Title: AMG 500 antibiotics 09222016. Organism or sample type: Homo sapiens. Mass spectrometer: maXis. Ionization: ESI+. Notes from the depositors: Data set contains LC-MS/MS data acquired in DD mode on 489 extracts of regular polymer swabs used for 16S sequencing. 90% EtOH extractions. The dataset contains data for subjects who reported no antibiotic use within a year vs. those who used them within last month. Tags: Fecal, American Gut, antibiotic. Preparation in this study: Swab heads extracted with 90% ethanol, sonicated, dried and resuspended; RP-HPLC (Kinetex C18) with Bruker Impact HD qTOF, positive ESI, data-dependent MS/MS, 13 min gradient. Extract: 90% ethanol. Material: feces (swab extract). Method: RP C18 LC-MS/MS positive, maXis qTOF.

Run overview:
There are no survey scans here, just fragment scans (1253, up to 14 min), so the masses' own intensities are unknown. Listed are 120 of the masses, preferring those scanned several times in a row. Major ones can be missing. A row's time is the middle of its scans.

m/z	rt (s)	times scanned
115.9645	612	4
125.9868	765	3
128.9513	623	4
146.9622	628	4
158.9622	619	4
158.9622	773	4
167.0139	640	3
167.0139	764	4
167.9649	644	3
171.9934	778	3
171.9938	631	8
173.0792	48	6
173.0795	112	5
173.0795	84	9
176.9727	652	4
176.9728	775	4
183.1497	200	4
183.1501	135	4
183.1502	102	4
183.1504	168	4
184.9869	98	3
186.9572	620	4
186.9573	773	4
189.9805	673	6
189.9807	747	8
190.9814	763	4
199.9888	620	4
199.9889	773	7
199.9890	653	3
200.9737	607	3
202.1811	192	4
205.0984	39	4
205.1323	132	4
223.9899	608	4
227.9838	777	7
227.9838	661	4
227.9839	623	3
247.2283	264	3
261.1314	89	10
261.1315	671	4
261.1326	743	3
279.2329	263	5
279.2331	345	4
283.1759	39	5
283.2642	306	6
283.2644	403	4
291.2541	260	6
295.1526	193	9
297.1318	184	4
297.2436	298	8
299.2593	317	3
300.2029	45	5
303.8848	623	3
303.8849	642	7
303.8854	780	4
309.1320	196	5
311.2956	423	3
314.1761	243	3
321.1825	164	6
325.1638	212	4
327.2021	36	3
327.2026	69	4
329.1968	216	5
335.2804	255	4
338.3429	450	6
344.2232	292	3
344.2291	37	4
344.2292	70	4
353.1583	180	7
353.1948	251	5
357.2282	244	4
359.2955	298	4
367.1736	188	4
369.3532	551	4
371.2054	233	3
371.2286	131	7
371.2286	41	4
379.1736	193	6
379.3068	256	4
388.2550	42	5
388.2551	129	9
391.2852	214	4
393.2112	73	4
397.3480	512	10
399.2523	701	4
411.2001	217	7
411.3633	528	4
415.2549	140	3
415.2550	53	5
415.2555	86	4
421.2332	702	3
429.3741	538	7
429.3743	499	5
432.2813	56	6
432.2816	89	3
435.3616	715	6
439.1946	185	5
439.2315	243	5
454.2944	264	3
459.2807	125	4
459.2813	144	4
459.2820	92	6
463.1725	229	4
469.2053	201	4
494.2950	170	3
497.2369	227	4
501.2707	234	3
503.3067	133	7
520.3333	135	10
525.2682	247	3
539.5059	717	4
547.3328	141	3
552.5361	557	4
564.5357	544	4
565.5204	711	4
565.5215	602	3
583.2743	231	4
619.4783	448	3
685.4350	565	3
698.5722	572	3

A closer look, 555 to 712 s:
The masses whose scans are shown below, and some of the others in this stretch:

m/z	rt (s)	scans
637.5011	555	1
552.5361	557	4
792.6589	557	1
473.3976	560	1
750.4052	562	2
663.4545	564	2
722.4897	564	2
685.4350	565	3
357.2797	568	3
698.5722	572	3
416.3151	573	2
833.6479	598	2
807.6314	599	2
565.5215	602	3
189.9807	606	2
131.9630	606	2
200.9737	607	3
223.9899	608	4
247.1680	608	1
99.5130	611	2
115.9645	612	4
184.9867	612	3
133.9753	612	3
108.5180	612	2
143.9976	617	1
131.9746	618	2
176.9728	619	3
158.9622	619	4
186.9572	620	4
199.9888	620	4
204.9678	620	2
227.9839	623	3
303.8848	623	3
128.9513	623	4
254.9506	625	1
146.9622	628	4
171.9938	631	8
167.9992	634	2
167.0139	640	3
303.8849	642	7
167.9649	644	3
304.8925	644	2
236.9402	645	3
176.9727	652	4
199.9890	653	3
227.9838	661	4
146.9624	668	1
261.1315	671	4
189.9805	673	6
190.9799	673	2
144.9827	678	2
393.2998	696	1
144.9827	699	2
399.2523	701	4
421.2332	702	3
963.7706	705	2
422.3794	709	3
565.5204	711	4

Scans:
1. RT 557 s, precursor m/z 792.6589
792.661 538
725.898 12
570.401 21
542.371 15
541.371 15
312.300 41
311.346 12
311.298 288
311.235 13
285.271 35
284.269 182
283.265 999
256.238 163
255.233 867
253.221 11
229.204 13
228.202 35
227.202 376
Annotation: Peaks explained: 283.265 C18H35O2+, 255.233 C16H31O2+. Likely formula C44H86O10 ([M+NH4]+, ion C44H90NO10+). (p = 0.88).
Ranked candidates for C44H86O10 [M+NH4]+:
CCCCCCCCCCCCCCCCCC(=O)OCCOCCOCCOCCOCCOCCOCCOC(=O)CCCCCCCCCCC: 57%
something else: 43%

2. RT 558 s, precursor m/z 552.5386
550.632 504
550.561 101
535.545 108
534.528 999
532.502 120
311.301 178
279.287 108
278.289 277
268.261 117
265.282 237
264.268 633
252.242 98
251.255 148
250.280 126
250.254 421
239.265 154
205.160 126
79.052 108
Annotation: Precursor loses H2O to 534.528. Assigned ions: 534.528 C35H68NO2+, 264.268 C18H34N+, 250.254 C17H32N+, 205.160 C14H21O+. Likely formula C35H69NO3 ([M+H]+, ion C35H70NO3+).

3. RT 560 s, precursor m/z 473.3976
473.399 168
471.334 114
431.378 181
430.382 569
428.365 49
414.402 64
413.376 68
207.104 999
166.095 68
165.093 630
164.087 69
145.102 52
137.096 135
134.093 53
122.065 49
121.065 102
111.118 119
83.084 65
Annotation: Tentative composition C31H53O3+. The call may need more than this one scan. Much of the strong signal is not assigned to this ion.

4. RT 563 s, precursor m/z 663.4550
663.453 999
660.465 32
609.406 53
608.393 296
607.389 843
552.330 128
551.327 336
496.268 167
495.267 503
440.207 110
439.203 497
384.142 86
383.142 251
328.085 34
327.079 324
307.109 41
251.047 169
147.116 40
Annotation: Neutral formula C42H63O4P ([M+H]+); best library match Tris(2,4-di-tert-butylphenyl)phosphate, SMILES CC(C)(C)c1ccc(OP(=O)(Oc2ccc(C(C)(C)C)cc2C(C)(C)C)Oc2ccc(C(C)(C)C)cc2C(C)(C)C)c(C(C)(C)C)c1.

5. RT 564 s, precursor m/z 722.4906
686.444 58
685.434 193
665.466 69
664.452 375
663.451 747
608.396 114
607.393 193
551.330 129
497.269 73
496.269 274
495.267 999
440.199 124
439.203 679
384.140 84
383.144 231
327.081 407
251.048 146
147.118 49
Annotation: Assigned product ions: 663.451 C42H64O4P+, 495.267 C30H40O4P+. Tentative composition C44H69NO5P+. (p = 0.58)

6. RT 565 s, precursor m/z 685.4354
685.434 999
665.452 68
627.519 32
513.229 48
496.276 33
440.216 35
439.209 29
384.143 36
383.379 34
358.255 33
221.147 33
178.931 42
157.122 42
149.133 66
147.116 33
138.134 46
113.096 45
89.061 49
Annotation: Elutes with scan 4, and the two masses fit one molecule, C42H63O4P, as [M+H]+ there and [M+Na]+ here. That would make the ion C42H63NaO4P+.

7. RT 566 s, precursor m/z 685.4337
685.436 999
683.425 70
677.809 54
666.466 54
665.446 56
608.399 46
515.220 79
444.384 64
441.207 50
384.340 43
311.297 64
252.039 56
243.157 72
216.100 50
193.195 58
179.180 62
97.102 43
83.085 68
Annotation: Comes out with scan 4, and together they fit one molecule, C42H63O4P, as [M+H]+ there and [M+Na]+ here. The ion is then C42H63NaO4P+.

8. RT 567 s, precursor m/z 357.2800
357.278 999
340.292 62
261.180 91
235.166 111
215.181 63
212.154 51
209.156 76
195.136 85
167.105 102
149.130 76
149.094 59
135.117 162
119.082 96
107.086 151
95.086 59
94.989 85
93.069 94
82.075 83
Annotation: Composition C24H37O2+; not identified further.

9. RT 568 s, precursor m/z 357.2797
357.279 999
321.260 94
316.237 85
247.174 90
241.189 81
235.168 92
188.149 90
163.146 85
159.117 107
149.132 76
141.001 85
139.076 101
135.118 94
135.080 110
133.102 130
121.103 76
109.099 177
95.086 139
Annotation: Precursor loses 2 H2O to 321.260. Composition C24H37O2+; not identified further.

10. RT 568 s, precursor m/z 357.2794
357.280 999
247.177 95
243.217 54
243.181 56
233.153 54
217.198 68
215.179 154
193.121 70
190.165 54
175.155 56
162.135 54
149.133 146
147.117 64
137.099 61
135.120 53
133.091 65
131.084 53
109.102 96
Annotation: Tentative composition C24H37O2+.

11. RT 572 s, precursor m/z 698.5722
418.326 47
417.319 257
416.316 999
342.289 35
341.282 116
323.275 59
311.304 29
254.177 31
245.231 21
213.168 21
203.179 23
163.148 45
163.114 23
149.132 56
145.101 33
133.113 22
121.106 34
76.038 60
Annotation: Assigned product ions: 416.316 C26H42NO3+, 323.275 C24H35+, 163.148 C12H19+, 149.132 C11H17+. [M+H]+ of C44H75NO5; a weak lead is CCCCCCCCC=CCCCCCCCC(=O)OC1CCC2(C)C(CCC3C2CCC2(C)C(C(C)CCC(=O)NCC(=O)O)CCC32)C1 or something close to it. (p = 0.62)

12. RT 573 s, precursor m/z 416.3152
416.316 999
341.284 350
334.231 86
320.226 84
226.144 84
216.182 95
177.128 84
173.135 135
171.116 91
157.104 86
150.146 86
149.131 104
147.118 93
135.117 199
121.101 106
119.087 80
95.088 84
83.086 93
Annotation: Precursor loses C2H5NO2 to 341.284. Assigned ions: 341.284 C24H37O+, 135.117 C10H15+. Tentative composition C26H42NO3+. May be an in-source fragment.

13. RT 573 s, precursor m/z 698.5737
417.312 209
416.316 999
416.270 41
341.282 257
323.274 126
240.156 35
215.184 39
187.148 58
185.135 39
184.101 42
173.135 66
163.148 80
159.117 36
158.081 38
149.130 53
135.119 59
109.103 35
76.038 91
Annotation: Assigned ions: 416.316 C26H42NO3+, 323.274 C24H35+, 187.148 C14H19+, 163.148 C12H19+. Likely formula C44H75NO5 ([M+H]+, ion C44H76NO5+). (p = 0.80).
Ranked candidates for C44H75NO5 [M+H]+:
CCCCCCCCC=CCCCCCCCC(=O)OC1CCC2(C)C(CCC3C2CCC2(C)C(C(C)CCC(=O)NCC(=O)O)CCC32)C1: 39%
something else: 61%

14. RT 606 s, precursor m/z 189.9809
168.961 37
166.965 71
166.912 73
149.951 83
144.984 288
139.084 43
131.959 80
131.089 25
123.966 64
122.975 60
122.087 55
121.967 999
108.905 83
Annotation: Likely inorganic or metal-containing ion. (p = 0.80)

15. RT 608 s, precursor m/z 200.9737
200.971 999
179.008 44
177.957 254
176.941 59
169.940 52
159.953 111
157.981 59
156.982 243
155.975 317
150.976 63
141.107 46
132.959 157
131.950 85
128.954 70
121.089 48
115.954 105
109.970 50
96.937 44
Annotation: Likely inorganic or metal-containing ion. A better scan would help confirm this. (p = 0.78)

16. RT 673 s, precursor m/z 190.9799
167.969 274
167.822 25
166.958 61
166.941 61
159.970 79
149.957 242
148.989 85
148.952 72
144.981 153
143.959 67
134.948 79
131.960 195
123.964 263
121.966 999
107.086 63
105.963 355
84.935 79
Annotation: Likely inorganic or metal-containing ion. (p = 0.80)

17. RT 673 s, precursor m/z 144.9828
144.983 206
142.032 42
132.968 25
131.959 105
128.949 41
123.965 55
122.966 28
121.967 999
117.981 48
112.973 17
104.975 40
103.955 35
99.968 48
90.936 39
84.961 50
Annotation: Likely inorganic or metal-containing ion. (p = 0.80)

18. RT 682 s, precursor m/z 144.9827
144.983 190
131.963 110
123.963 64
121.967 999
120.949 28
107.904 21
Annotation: Likely inorganic or metal-containing ion. (p = 0.80)

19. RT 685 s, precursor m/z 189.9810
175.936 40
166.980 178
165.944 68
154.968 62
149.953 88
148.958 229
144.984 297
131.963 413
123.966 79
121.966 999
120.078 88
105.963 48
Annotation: Likely inorganic or metal-containing ion. (p = 0.80)

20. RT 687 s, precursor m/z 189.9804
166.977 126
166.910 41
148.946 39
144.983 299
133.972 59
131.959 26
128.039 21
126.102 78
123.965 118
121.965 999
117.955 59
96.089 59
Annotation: Likely inorganic or metal-containing ion. (p = 0.80)

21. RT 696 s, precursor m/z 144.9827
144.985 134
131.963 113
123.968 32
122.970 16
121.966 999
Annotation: Likely inorganic or metal-containing ion. (p = 0.80)

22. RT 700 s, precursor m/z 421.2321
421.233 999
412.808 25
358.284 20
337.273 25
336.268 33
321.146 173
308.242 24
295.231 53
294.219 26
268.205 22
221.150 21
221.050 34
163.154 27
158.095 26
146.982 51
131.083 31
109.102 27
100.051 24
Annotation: Assigned ions: 321.146 C12H27NaO6P+, 146.982 C2H5NaO4P+, 109.102 C8H13+. [M+Na]+ of C18H39O7P; best candidate, uncertain: Tri(butoxyethyl)phosphate, CCCCOCCOP(=O)(OCCOCCCC)OCCOCCCC.

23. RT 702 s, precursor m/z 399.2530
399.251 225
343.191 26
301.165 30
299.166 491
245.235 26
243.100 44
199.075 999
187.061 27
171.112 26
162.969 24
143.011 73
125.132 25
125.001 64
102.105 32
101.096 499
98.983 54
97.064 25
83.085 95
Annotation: Comes out with scan 22, and the two masses fit one molecule, C18H39O7P, as [M+Na]+ there and [M+H]+ here. Fragment formulas: 199.075 C6H16O5P+, 101.096 C6H13O+, 83.085 C6H11+. Likely Tri(butoxyethyl)phosphate, CCCCOCCOP(=O)(OCCOCCCC)OCCOCCCC or a close isomer (C18H39O7P, [M+H]+). (p = 0.87).
Ranked candidates for C18H39O7P [M+H]+:
Tri(butoxyethyl)phosphate, CCCCOCCOP(=O)(OCCOCCCC)OCCOCCCC: 44%
something else: 56%

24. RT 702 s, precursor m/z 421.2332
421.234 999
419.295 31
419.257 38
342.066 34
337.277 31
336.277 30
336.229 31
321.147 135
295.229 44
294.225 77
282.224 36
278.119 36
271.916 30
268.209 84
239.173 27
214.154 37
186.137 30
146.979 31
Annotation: Appears at about the same time as scan 23, and together they fit one molecule, C18H39O7P, as [M+H]+ there and [M+Na]+ here. The ion is then C18H39NaO7P+.

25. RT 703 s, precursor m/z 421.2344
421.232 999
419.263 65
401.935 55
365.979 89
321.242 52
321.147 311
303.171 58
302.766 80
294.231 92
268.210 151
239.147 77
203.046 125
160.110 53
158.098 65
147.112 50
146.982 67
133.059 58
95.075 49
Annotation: Elutes with scan 23, and together they fit one molecule, C18H39O7P, as [M+H]+ there and [M+Na]+ here. That would make the ion C18H39NaO7P+.

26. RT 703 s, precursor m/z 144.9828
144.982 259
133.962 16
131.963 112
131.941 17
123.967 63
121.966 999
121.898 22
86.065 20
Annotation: Likely inorganic or metal-containing ion. (p = 0.80)

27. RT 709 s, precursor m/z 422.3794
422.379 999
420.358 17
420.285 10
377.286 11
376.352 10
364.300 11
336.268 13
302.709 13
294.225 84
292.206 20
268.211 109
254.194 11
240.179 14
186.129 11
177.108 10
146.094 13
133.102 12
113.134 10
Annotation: Low-mass fragments fit 133.102 C10H13+. Formula: undetermined. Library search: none.

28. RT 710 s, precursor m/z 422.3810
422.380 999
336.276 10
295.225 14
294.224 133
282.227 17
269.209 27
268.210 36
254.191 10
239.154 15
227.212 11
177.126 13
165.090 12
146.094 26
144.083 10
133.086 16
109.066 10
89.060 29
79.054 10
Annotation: Low-mass fragments fit 89.060 C4H9O2+, 79.054 C6H7+. Formula: undetermined. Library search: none.

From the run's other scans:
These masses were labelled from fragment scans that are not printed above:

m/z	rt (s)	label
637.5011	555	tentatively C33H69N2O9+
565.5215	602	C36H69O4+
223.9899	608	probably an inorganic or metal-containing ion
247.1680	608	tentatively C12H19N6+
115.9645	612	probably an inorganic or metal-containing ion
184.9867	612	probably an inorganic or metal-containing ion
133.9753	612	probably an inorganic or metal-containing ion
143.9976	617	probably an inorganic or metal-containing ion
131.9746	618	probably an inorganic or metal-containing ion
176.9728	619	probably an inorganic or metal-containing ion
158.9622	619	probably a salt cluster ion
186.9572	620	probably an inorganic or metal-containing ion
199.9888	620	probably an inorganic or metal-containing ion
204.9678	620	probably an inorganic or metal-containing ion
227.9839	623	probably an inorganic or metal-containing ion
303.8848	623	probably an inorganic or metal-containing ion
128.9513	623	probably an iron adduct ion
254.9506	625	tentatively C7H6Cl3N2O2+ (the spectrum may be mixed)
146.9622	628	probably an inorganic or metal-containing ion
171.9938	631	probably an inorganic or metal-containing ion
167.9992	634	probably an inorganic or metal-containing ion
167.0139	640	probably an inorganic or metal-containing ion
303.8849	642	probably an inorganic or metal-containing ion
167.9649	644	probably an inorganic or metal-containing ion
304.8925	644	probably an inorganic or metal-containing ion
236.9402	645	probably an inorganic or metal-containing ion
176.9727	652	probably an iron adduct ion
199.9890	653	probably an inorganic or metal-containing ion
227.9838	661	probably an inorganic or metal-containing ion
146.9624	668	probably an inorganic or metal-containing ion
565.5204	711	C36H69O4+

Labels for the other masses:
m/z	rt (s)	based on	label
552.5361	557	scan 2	probably C35H69NO3 [M+H]+
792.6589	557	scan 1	probably C44H86O10 [M+NH4]+
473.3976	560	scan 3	tentatively C31H53O3+ (the spectrum may be mixed)
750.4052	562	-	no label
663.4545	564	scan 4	putatively Tris(2,4-di-tert-butylphenyl)phosphate, C42H63O4P [M+H]+, usually a lab contaminant
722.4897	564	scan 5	tentatively C44H69NO5P+
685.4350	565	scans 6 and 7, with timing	probably [M+Na]+ of the molecule that gives 663.4545 (putatively Tris(2,4-di-tert-butylphenyl)phosphate), usually a lab contaminant
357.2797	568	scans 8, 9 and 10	probably C24H37O2+
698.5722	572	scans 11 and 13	tentatively CCCCCCCCC=CCCCCCCCC(=O)OC1CCC2(C)C(CCC3C2CCC2(C)C(C(C)CCC(=O)NCC(=O)O)CCC32)C1 or an isomer, C44H75NO5 [M+H]+
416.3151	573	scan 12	tentatively C26H42NO3+
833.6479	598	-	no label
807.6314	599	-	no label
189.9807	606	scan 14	probably an inorganic or metal-containing ion
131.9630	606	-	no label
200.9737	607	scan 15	probably an inorganic or metal-containing ion
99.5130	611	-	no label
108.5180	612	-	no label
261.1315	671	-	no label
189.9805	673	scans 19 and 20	probably an inorganic or metal-containing ion
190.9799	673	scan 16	probably an inorganic or metal-containing ion
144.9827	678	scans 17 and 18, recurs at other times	probably an inorganic or metal-containing ion (perhaps background, or a peak's tail)
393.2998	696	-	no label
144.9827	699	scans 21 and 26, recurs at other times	probably an inorganic or metal-containing ion (perhaps background, or a peak's tail)
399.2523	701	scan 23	likely Tri(butoxyethyl)phosphate or an isomer, C18H39O7P [M+H]+, usually a lab contaminant
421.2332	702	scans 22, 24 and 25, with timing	probably [M+Na]+ of the molecule that gives 399.2523 (likely Tri(butoxyethyl)phosphate or an isomer), usually a lab contaminant
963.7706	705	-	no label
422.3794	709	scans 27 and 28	no label

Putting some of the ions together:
- At 564 s, 2 masses probably come from one molecule, putatively Tris(2,4-di-tert-butylphenyl)phosphate (C42H63O4P), usually a lab contaminant: 663.4545 [M+H]+ and 685.4350 [M+Na]+.
- At 701 s, 2 masses probably come from one molecule, likely Tri(butoxyethyl)phosphate or an isomer (C18H39O7P), usually a lab contaminant: 399.2523 [M+H]+ and 421.2332 [M+Na]+.